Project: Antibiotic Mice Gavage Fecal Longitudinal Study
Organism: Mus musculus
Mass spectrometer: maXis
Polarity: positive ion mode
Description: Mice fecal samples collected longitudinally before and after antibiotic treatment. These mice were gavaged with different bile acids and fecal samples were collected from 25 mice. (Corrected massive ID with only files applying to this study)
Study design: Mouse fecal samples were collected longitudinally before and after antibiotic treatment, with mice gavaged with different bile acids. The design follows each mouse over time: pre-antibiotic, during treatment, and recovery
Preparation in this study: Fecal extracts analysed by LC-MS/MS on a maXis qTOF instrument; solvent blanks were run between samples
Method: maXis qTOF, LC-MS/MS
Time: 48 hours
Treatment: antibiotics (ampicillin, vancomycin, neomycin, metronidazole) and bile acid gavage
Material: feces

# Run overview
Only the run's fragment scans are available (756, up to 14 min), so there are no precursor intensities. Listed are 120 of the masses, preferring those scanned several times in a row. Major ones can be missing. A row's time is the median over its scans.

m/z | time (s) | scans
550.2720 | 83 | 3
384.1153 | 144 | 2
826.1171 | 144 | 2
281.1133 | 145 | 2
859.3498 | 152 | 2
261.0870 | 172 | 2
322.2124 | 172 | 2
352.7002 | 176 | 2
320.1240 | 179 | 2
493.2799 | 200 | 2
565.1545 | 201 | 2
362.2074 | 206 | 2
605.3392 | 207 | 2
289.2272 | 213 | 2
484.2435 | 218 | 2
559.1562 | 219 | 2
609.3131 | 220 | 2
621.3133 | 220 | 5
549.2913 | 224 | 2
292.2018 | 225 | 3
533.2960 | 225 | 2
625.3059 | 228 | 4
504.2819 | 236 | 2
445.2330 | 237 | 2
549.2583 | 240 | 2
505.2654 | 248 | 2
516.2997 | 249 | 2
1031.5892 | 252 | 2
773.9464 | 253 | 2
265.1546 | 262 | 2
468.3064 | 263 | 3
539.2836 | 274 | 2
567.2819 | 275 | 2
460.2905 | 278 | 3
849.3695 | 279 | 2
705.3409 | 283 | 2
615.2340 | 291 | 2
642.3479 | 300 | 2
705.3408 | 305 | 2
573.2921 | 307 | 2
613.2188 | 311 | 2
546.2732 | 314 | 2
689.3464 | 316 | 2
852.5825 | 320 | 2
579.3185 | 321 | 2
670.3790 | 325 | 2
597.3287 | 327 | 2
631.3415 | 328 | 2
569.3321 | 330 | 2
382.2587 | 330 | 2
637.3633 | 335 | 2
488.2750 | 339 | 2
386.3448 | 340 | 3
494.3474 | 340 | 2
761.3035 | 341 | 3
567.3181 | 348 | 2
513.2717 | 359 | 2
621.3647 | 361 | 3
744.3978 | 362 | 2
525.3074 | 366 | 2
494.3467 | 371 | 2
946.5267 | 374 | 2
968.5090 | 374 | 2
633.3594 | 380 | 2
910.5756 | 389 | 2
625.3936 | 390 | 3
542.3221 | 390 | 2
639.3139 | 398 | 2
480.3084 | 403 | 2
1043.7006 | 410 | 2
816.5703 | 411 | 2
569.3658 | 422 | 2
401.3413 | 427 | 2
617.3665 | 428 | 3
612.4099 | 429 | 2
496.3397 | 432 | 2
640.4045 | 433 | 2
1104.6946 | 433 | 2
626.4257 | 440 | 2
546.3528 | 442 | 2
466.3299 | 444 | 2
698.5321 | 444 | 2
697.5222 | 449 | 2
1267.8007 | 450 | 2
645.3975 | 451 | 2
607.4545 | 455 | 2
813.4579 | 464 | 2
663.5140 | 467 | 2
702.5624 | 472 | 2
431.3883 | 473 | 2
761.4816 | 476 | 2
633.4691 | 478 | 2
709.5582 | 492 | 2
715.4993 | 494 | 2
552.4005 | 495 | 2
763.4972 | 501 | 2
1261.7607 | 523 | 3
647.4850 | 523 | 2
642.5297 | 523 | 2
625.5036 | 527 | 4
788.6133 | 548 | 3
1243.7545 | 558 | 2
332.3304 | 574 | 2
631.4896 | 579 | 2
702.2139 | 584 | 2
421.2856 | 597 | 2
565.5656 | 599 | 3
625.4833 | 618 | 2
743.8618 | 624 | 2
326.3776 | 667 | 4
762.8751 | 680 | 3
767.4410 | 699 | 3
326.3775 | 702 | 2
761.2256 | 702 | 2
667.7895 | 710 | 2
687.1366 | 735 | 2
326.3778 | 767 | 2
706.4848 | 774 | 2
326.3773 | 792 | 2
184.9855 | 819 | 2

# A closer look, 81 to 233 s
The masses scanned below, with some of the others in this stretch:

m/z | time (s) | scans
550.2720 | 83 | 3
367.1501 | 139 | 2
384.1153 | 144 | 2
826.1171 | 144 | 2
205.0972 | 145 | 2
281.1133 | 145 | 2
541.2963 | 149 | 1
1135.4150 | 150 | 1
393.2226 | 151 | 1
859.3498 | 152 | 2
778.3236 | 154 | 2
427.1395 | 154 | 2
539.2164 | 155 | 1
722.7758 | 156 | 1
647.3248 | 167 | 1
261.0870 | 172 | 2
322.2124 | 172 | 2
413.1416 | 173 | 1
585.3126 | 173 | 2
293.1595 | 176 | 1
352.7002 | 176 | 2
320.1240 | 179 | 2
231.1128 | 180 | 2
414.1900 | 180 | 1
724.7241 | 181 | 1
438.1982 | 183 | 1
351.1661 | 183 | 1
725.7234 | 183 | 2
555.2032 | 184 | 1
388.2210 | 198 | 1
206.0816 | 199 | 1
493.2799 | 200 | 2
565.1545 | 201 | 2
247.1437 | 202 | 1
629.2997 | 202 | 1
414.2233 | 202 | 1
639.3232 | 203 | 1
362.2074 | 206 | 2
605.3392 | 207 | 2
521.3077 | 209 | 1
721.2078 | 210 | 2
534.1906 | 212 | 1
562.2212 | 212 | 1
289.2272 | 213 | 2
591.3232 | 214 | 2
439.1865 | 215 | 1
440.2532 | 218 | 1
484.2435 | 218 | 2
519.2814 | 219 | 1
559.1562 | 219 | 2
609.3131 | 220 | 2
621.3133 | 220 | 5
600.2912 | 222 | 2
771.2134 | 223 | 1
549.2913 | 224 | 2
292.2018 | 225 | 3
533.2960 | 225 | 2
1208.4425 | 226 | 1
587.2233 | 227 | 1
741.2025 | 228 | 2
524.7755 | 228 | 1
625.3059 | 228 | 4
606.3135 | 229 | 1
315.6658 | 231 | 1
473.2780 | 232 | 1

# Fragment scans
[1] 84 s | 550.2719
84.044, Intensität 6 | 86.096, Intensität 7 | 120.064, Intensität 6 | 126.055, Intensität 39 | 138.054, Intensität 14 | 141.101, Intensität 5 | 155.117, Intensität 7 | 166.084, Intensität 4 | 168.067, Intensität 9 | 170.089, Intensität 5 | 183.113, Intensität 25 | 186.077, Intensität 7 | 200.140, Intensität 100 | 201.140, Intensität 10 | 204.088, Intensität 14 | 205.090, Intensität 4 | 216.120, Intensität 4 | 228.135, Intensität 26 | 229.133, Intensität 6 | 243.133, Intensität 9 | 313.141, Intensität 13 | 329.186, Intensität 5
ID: Ion C22H40N5O11+, likely [M+H]+ of C22H39N5O11; structure open.
Annotated peaks:
84.044 = C4H6NO+
86.096 = C5H12N+
126.055 = C6H8NO2+
138.054 = C7H8NO2+
183.113 = C9H15N2O2+
186.077 = C9H8N5+
200.140 = C9H18N3O2+
228.135 = C10H18N3O3+
229.133 = C14H17N2O+
243.133 = C11H19N2O4+
313.141 = C14H21N2O6+
329.186 = C19H25N2O3+
Possible structures for C22H39N5O11 [M+H]+ (probability):
CC(=O)NC1C(OC(C)C(NC(=O)C(CC(C)C)NC(=O)C(N)CC(N)=O)C(=O)O)OC(CO)C(O)C1O (in silico) (0.07)
CC(=O)NC1C(NC(=O)CC(N)C(=O)NC(CC(C)C)C(=O)NC(C(=O)O)C(C)O)OC(CO)C(O)C1O (in silico) (0.07)
CCC(C)C(NC(=O)C(N)CC(N)=O)C(=O)NC(C(=O)O)C(C)OC1OC(CO)C(O)C(O)C1NC(C)=O (in silico) (0.03)
something else (0.83)

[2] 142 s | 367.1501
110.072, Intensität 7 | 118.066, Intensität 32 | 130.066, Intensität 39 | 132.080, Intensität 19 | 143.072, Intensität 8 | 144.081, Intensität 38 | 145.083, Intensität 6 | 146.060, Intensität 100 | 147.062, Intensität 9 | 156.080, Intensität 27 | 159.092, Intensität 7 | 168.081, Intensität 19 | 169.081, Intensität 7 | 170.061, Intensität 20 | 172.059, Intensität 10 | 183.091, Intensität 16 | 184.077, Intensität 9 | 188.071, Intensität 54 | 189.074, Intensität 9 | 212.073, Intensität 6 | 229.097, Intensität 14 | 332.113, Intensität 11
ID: Tentative: 1-beta-D-Glucopyranosyl-L-tryptophan (C17H22N2O7, [M+H]+), NC(Cc1cn(C2OC(CO)C(O)C(O)C2O)c2ccccc12)C(=O)O, or a close isomer.
Annotated peaks:
118.066 = C8H8N+
130.066 = C9H8N+
132.080 = C9H10N+
144.081 = C10H10N+
146.060 = C9H8NO+
156.080 = C11H10N+
159.092 = C10H11N2+
168.081 = C12H10N+
170.061 = C11H8NO+
183.091 = C12H11N2+
184.077 = C12H10NO+
188.071 = C11H10NO2+
229.097 = C13H13N2O2+
332.113 = C17H18NO6+ (loss of H2O + NH3)

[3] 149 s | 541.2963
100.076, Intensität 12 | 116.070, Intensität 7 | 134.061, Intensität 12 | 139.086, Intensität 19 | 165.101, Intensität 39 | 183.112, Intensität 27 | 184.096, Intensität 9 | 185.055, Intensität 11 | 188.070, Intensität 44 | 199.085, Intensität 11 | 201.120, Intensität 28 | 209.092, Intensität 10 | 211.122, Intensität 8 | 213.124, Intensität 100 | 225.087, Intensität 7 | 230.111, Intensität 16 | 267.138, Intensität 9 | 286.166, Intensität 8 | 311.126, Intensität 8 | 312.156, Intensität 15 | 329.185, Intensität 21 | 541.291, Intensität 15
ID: By mass alone: 116.070 C5H10NO2+, 100.076 C5H10NO+.

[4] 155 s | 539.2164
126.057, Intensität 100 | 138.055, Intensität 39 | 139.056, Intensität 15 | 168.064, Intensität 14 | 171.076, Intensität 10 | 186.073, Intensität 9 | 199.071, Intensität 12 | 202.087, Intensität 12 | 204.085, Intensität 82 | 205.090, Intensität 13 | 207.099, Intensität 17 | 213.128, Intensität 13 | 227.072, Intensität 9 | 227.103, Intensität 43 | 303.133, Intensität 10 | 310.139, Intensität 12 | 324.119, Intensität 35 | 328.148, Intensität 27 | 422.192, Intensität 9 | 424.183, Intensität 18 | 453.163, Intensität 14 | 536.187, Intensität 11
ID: By mass alone: 171.076 C7H11N2O3+, 138.055 C7H8NO2+.

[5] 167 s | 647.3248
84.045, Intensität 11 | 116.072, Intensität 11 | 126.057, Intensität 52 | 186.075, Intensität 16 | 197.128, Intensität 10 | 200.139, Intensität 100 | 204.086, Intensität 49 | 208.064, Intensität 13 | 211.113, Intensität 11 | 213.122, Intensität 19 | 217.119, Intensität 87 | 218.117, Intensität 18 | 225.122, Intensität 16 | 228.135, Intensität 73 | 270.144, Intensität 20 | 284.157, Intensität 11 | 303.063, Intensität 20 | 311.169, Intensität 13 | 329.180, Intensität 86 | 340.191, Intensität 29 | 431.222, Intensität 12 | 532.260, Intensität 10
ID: Ion C27H47N6O12+, likely [M+H]+ of C27H46N6O12; structure open.
Annotated peaks:
84.045 = C4H6NO+
186.075 = C6H10N4O3+•
197.128 = C10H17N2O2+
200.139 = C9H18N3O2+
204.086 = C8H14NO5+
208.064 = C13H8N2O+•
213.122 = C10H17N2O3+
218.117 = C13H16NO2+
225.122 = C9H15N5O2+•
228.135 = C10H18N3O3+
284.157 = C8H22N5O6+
311.169 = C13H27O8+
329.180 = C13H29O9+
340.191 = C21H26NO3+
532.260 = C22H38N5O10+
Possible structures for C27H46N6O12 [M+H]+ (probability):
CC(=O)NC1C(NC(=O)CC(N)C(=O)NC(CC(C)C)C(=O)NC(C(=O)N2CCCC2C(=O)O)C(C)O)OC(CO)C(O)C1O (in silico) (0.14)
something else (0.86)

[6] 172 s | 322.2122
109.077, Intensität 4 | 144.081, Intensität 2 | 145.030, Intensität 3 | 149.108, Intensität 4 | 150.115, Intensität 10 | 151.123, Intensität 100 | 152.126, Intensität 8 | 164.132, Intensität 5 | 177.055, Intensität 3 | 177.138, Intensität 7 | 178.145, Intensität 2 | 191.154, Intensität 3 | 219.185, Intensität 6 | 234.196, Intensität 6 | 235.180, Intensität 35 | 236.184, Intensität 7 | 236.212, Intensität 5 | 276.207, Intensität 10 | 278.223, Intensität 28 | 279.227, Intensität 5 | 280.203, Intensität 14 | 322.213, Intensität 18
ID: C17H28N3O3+ fits the precursor's mass; [M+H]+ of C17H27N3O3. Structure not assigned.
Annotated peaks:
109.077 = C6H9N2+
149.108 = C9H13N2+
151.123 = C9H15N2+
177.138 = C11H17N2+
219.185 = C14H23N2+
234.196 = C14H24N3+ (loss of C3H4O3)
235.180 = C14H23N2O+ (loss of C3H5NO2)
236.212 = C14H26N3+ (loss of C3H2O3)
276.207 = C16H26N3O+ (loss of CH2O2)
278.223 = C16H28N3O+ (loss of CO2)
322.213 = C17H28N3O3+ (precursor)

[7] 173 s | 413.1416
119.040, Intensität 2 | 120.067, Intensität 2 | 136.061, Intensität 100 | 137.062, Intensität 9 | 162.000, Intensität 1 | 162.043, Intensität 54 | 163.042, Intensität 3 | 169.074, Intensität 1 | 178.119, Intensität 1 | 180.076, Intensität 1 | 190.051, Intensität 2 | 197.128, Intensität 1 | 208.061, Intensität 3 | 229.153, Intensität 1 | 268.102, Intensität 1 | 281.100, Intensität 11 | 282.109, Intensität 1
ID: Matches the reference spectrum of N6-Threonylcarbamoyladenosine. Formula C15H20N6O8, ion [M+H]+, structure CC(O)C(NC(=O)Nc1ncnc2c1ncn2C1OC(CO)C(O)C1O)C(=O)O.
Annotated peaks:
136.061 = C5H6N5+ protonated adenine
162.043 = C8H6N2O2+•
281.100 = C10H13N6O4+ (piece *n1cnc2c(NC(=O)NC(C(=O)O)C(C)O)ncnc21)

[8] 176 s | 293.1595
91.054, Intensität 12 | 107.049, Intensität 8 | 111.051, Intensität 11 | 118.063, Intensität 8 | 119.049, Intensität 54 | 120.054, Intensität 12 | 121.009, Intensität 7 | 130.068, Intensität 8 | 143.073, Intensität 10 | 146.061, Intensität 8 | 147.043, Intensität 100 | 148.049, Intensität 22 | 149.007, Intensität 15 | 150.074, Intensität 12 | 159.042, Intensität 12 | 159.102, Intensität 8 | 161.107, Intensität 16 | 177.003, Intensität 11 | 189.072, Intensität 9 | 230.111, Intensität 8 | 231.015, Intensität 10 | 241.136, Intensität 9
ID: By mass alone: 161.107 C10H13N2+, 159.102 C8H15O3+, 91.054 C7H7+.

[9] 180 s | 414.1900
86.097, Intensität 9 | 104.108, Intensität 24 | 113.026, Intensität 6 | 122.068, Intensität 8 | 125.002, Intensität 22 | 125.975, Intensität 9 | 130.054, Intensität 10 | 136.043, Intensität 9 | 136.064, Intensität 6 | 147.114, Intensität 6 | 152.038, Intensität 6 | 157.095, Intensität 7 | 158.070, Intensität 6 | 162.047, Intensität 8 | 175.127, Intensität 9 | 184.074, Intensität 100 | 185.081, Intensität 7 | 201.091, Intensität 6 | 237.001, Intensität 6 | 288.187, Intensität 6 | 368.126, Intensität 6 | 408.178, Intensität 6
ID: By mass alone: 158.070 C9H8N3+, 104.108 C5H14NO+, 86.097 C5H12N+.

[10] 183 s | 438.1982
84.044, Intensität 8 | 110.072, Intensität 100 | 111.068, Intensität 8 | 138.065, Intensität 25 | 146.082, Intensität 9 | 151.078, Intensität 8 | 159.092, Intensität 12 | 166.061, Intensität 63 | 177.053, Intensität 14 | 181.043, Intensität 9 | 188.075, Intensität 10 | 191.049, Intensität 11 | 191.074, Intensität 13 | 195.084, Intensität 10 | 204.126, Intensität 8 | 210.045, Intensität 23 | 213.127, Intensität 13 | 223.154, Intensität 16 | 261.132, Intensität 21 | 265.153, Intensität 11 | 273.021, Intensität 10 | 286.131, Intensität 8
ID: By mass alone: 159.092 C10H11N2+, 84.044 C4H6NO+.

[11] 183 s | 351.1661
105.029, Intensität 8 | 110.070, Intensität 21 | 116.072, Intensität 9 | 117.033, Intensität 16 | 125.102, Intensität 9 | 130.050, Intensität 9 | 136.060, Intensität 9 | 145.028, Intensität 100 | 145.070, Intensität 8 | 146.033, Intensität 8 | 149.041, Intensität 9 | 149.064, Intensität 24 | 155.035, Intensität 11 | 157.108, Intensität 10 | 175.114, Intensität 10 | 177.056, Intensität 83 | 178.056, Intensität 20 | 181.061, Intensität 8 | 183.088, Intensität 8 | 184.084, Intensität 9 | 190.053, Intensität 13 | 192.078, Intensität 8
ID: Ion C16H23N4O5+, likely [M+H]+ of C16H22N4O5; structure open.

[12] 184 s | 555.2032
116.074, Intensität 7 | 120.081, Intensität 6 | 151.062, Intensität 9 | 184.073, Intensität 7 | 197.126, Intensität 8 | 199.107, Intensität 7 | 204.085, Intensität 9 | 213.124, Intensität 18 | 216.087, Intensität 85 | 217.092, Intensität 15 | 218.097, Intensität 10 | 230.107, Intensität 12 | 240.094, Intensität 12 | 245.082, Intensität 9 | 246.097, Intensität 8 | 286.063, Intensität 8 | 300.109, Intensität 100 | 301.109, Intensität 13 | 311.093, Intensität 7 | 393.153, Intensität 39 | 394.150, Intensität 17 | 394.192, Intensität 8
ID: Mass differences fit C6H10O5 to 393.153. By mass alone: 120.081 C8H10N+.

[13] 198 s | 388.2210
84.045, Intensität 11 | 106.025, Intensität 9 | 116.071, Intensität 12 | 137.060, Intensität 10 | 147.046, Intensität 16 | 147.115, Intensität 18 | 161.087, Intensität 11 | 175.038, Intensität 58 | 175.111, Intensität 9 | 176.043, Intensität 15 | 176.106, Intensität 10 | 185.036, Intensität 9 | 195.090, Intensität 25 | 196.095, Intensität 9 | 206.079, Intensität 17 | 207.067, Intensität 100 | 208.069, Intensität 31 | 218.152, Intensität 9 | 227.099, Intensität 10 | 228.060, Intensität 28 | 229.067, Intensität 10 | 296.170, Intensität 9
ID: By mass alone: 137.060 C8H9O2+, 116.071 C5H10NO2+.

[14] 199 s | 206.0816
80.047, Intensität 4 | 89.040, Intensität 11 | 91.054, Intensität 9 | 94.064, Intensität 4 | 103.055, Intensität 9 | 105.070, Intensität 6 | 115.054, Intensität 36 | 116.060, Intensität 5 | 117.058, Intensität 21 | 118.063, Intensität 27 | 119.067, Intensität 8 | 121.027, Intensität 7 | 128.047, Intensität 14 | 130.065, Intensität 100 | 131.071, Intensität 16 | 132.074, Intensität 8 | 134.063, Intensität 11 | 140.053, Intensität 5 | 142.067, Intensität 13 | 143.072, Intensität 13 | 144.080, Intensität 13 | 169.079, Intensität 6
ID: Formula C11H11NO3, ion [M+H]+. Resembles Indolelactic acid (C(c1c[nH]c2ccccc12)C(O)C(=O)O) but not peak for peak; possibly an isomer.
Annotated peaks:
91.054 = C7H7+
103.055 = C8H7+
105.070 = C8H9+
115.054 = C9H7+ (loss of C2H5NO3)
117.058 = C8H7N+•
130.065 = C9H8N+ (loss of C2H4O3)
143.072 = C10H9N+•

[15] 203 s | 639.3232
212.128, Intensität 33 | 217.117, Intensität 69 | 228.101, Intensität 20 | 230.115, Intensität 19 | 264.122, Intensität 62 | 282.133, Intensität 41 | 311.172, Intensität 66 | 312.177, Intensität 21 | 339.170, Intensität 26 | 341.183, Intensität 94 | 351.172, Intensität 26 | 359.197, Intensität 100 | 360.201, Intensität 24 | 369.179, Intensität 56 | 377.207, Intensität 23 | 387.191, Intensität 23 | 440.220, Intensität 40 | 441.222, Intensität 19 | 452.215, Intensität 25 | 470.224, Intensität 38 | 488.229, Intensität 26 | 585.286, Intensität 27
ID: Ion C30H47N4O11+, likely [M+H]+ of C30H46N4O11; structure open.
Annotated peaks:
212.128 = C11H18NO3+
228.101 = C14H14NO2+
264.122 = C14H18NO4+
282.133 = C14H20NO5+
339.170 = C20H23N2O3+
341.183 = C15H25N4O5+
351.172 = C21H23N2O3+
359.197 = C20H27N2O4+
369.179 = C21H25N2O4+
377.207 = C20H29N2O5+
387.191 = C21H27N2O5+
440.220 = C26H32O6+•
488.229 = C26H34NO8+
Possible structures for C30H46N4O11 [M+H]+ (probability):
CC(C)CC(NC(=O)C(Cc1ccccc1)NCC(=O)C(O)C(O)C(O)CO)C(=O)NC(C(=O)N1CCCC1C(=O)O)C(C)O (in silico) (0.15)
something else (0.85)

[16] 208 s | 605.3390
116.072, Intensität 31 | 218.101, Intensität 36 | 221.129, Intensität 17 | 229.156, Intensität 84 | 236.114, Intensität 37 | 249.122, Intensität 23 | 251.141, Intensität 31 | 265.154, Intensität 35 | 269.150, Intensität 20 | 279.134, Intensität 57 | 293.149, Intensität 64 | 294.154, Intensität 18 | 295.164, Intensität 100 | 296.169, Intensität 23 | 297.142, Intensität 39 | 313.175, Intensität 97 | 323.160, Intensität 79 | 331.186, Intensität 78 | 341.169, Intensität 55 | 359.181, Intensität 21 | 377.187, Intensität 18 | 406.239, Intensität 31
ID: Ion C27H49N4O11+, likely [M+H]+ of C27H48N4O11; structure open.
Annotated peaks:
218.101 = C9H16NO5+
221.129 = C12H17N2O2+
229.156 = C11H21N2O3+
236.114 = C9H18NO6+
249.122 = C13H17N2O3+
251.141 = C16H17N3+•
265.154 = C14H21N2O3+
269.150 = C13H21N2O4+
279.134 = C14H19N2O4+
293.149 = C15H21N2O4+
295.164 = C15H23N2O4+
313.175 = C15H25N2O5+
323.160 = C16H23N2O5+
331.186 = C15H27N2O6+
341.169 = C16H25N2O6+
359.181 = C16H27N2O7+
377.187 = C11H29N4O10+

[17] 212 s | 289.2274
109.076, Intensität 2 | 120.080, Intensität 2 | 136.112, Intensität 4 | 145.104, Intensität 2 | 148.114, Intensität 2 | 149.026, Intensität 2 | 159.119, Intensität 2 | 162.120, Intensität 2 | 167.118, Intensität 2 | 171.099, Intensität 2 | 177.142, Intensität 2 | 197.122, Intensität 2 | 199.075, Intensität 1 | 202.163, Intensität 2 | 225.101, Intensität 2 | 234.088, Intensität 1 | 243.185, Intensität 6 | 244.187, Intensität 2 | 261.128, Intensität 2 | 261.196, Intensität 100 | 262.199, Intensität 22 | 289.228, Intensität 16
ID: Composition C18H29N2O+; not identified further.
Annotated peaks:
243.185 = C16H23N2+ (loss of C2H6O)
261.196 = C16H25N2O+ (loss of C2H4)
289.228 = C18H29N2O+ (precursor)

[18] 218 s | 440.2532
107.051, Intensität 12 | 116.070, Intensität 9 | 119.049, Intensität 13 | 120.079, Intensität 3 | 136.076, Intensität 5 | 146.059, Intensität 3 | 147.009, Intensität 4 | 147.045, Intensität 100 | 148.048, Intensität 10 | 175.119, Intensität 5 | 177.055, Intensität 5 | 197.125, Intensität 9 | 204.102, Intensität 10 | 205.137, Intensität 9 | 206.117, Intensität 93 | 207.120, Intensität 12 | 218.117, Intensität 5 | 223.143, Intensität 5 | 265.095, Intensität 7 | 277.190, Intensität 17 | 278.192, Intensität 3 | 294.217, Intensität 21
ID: Ion C25H34N3O4+, likely [M+H]+ of C25H33N3O4; structure open.
Annotated peaks:
116.070 = C5H10NO2+
119.049 = C8H7O+
136.076 = C8H10NO+
147.045 = C9H7O2+
177.055 = C10H9O3+
204.102 = C12H14NO2+
206.117 = C12H16NO2+
218.117 = C13H16NO2+
223.143 = C12H19N2O2+
277.190 = C16H25N2O2+
294.217 = C16H28N3O2+
Possible structures for C25H33N3O4 [M+H]+ (probability):
O=C(C=Cc1ccc(O)cc1)NCCCCNCCCNC(=O)CCc1ccc(O)cc1 (in silico) (0.19)
something else (0.81)

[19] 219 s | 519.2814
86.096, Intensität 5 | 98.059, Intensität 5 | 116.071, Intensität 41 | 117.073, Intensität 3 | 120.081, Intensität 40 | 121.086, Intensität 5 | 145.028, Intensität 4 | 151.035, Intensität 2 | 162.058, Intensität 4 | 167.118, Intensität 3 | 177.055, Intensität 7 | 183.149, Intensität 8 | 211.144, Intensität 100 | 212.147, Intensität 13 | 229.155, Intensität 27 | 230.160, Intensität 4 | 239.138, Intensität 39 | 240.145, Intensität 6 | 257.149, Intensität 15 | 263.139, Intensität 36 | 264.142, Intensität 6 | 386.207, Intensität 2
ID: Composition C26H39N4O7+; not identified further.
Annotated peaks:
86.096 = C5H12N+
98.059 = C5H8NO+
116.071 = C5H10NO2+
120.081 = C8H10N+
177.055 = C10H9O3+
183.149 = C10H19N2O+
211.144 = C11H19N2O2+
229.155 = C11H21N2O3+
239.138 = C12H19N2O3+
257.149 = C12H21N2O4+
263.139 = C14H19N2O3+

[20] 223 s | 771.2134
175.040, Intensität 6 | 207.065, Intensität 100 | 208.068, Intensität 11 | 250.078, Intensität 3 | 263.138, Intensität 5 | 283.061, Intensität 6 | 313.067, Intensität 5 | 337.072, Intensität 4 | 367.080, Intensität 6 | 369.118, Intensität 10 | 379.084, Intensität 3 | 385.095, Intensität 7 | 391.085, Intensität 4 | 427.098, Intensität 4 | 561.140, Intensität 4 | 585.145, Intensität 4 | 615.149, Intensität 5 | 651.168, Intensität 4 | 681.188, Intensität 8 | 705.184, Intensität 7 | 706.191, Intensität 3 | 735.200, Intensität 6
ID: Composition C37H39O18+; not identified further.
Annotated peaks:
207.065 = C11H11O4+
283.061 = C16H11O5+
367.080 = C20H15O7+
369.118 = C17H21O9+
705.184 = C36H33O15+

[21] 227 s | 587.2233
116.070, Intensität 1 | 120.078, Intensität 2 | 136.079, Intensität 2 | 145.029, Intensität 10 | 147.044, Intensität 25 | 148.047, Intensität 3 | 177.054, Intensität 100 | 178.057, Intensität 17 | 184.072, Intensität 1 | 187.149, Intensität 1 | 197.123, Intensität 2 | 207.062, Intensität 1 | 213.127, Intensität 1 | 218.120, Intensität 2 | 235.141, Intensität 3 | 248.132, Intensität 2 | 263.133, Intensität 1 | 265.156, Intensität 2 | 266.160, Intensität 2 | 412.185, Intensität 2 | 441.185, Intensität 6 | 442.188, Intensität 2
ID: Ion C29H35N2O11+, likely [M+H]+ of C29H34N2O11; structure open.
Annotated peaks:
145.029 = C9H5O2+
147.044 = C9H7O2+
177.054 = C10H9O3+
441.185 = C20H29N2O9+

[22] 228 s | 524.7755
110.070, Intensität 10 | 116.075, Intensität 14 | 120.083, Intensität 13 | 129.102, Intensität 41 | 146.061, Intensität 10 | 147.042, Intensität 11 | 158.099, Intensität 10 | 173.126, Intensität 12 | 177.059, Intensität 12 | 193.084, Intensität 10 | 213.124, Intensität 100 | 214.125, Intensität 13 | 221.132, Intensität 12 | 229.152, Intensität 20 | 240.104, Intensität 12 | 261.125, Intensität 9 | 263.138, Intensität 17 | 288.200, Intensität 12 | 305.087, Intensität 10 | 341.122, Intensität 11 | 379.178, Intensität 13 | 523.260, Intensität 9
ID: By mass alone: 129.102 C6H13N2O+.

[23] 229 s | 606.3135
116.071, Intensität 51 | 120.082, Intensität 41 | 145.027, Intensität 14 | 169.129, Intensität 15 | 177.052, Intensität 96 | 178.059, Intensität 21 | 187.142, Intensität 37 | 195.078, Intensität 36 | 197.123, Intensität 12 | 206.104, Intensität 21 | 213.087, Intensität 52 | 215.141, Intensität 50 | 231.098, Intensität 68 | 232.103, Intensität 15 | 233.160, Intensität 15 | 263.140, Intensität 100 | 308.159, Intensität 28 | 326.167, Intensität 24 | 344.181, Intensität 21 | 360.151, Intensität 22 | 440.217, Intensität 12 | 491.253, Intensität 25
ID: Ion C29H44N5O9+, likely [M+H]+ of C29H43N5O9; structure open.
Annotated peaks:
116.071 = C5H10NO2+
120.082 = C8H10N+
177.052 = C8H7N3O2+•
195.078 = C12H9N3+•
206.104 = C9H12N5O+
213.087 = C9H13N2O4+
215.141 = C13H17N3+•
231.098 = C9H15N2O5+
233.160 = C9H21N4O3+
263.140 = C14H19N2O3+
308.159 = C15H22N3O4+
326.167 = C10H24N5O7+
344.181 = C15H26N3O6+
360.151 = C13H22N5O7+
440.217 = C24H30N3O5+

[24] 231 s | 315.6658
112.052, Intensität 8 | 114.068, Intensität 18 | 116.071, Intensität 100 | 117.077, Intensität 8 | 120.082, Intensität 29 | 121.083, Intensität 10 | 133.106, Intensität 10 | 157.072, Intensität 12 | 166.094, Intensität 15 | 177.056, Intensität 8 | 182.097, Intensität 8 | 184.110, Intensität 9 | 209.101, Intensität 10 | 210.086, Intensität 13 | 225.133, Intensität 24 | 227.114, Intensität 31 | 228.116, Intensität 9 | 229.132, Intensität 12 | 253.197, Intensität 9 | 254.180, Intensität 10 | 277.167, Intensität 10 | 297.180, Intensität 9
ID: Unassigned.

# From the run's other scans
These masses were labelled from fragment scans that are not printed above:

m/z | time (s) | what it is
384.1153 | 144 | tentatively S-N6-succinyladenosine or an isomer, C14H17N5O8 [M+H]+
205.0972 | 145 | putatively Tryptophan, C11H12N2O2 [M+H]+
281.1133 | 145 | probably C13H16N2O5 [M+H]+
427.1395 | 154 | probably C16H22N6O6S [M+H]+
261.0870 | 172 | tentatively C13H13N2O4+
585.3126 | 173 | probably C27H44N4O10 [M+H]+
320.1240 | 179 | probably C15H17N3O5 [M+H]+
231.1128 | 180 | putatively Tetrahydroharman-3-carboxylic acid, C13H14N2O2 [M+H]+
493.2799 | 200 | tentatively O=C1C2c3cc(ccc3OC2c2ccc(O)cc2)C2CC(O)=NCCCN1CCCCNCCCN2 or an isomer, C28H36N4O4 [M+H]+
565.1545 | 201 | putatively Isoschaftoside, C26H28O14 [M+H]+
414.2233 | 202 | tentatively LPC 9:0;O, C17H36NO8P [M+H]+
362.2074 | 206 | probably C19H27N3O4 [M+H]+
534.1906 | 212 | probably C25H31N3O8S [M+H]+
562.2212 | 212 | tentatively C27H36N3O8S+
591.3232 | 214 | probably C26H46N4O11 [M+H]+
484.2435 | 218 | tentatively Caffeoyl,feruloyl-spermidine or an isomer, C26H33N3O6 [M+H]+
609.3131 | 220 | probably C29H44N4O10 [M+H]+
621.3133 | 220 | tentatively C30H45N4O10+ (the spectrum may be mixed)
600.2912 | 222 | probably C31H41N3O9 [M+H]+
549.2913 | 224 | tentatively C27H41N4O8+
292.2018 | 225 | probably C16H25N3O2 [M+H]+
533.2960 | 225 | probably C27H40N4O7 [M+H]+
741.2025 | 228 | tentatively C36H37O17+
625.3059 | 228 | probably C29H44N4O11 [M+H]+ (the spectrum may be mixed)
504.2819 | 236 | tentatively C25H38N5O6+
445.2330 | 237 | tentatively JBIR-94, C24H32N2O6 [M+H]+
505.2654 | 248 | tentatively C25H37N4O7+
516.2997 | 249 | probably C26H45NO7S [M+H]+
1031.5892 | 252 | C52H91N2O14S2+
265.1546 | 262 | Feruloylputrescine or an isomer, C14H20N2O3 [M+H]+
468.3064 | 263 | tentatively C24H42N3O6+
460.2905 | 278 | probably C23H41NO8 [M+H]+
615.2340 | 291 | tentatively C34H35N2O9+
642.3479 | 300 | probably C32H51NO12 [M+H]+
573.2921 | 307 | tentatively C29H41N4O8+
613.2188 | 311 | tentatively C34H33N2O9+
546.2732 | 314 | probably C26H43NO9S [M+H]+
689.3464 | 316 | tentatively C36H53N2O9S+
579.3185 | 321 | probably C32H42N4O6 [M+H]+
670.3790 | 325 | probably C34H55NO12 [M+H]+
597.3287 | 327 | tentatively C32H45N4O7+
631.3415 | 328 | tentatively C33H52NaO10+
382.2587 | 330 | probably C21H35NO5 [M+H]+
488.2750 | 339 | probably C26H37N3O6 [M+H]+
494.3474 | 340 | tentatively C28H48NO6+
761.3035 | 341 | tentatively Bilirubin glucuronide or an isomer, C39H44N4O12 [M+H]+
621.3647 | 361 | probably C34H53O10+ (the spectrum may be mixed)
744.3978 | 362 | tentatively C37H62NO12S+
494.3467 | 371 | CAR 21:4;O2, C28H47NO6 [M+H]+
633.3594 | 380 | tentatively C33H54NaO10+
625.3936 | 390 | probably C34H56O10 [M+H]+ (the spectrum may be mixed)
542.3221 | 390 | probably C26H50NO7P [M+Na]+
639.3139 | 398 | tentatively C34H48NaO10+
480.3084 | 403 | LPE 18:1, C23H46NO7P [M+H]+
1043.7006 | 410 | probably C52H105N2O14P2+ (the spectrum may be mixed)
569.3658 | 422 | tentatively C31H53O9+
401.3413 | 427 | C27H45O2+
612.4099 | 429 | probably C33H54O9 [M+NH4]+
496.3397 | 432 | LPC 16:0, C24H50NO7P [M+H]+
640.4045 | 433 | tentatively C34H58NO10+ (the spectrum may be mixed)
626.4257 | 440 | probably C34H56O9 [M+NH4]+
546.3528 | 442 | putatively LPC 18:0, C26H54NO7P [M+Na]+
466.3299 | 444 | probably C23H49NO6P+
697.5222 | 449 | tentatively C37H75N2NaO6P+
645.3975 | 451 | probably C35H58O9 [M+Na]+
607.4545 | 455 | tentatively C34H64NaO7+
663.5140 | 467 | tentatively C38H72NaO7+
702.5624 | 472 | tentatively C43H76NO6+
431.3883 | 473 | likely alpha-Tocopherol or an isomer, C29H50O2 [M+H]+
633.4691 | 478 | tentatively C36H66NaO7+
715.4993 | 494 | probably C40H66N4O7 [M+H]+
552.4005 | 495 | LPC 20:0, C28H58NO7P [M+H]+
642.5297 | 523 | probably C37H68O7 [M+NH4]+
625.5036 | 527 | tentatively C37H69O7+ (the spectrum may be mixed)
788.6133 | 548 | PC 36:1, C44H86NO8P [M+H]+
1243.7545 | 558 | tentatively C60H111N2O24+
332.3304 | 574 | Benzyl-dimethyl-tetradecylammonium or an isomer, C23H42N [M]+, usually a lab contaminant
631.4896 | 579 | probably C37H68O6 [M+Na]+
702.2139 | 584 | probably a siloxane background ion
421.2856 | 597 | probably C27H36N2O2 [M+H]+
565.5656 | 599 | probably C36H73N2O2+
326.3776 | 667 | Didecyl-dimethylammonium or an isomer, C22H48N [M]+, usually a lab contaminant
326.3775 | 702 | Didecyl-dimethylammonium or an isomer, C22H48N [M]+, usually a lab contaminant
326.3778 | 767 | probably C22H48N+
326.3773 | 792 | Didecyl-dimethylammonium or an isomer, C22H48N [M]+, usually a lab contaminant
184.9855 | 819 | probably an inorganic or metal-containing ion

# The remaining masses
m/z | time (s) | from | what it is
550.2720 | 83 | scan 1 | probably C22H39N5O11 [M+H]+
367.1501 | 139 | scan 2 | tentatively 1-beta-D-Glucopyranosyl-L-tryptophan or an isomer, C17H22N2O7 [M+H]+
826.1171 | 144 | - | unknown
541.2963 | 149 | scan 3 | unknown
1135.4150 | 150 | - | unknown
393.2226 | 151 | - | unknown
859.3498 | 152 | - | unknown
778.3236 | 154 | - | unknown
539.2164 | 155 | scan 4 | unknown
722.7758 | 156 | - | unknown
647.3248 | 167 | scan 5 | probably C27H46N6O12 [M+H]+
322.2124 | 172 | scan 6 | probably C17H27N3O3 [M+H]+
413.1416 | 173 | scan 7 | putatively N6-Threonylcarbamoyladenosine, C15H20N6O8 [M+H]+
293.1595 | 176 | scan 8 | unknown
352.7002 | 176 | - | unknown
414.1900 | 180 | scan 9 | unknown
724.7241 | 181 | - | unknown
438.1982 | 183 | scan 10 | unknown
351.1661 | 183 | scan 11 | probably C16H22N4O5 [M+H]+
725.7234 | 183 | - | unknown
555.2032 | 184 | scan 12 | unknown
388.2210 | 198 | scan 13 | unknown
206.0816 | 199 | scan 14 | tentatively Indolelactic acid or an isomer, C11H11NO3 [M+H]+
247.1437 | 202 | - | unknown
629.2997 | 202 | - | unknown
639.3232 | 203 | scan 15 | probably C30H46N4O11 [M+H]+
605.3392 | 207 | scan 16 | probably C27H48N4O11 [M+H]+
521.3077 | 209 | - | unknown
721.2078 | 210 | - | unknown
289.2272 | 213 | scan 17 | C18H29N2O+
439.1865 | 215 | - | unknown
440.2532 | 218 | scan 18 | probably C25H33N3O4 [M+H]+
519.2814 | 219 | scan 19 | C26H39N4O7+
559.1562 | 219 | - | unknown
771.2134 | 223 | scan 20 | C37H39O18+
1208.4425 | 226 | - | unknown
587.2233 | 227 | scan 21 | probably C29H34N2O11 [M+H]+
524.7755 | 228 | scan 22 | unknown
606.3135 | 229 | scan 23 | probably C29H43N5O9 [M+H]+
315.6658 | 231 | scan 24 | unknown
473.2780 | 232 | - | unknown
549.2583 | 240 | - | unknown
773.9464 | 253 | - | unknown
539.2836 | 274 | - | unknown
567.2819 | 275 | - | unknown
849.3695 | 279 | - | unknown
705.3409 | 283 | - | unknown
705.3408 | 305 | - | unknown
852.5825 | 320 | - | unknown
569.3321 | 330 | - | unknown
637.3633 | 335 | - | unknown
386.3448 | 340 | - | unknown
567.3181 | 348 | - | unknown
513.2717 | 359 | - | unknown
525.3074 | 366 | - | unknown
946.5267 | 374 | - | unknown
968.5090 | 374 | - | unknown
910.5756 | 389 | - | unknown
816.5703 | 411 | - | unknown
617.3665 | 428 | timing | probably [M+Na]+ of the molecule that gives 612.4099 (C33H54O9)
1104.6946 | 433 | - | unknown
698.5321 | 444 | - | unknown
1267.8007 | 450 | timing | probably [2M+Na]+ of the molecule that gives 645.3975 (C35H58O9)
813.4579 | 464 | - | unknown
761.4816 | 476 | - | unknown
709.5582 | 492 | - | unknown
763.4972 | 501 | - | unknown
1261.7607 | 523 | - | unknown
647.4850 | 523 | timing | probably [M+Na]+ of the molecule that gives 642.5297 (C37H68O7)
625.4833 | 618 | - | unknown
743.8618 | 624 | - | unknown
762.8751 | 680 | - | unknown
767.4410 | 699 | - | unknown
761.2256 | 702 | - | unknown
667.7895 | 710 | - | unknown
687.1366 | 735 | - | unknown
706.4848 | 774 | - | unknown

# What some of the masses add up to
- At 429 s, 2 masses probably come from one molecule, C33H54O9: 612.4099 [M+NH4]+ and 617.3665 [M+Na]+.
- At 451 s, 2 masses probably come from one molecule, C35H58O9: 645.3975 [M+Na]+ and 1267.8007 [2M+Na]+.
- At 523 s, 2 masses probably come from one molecule, C37H68O7: 642.5297 [M+NH4]+ and 647.4850 [M+Na]+.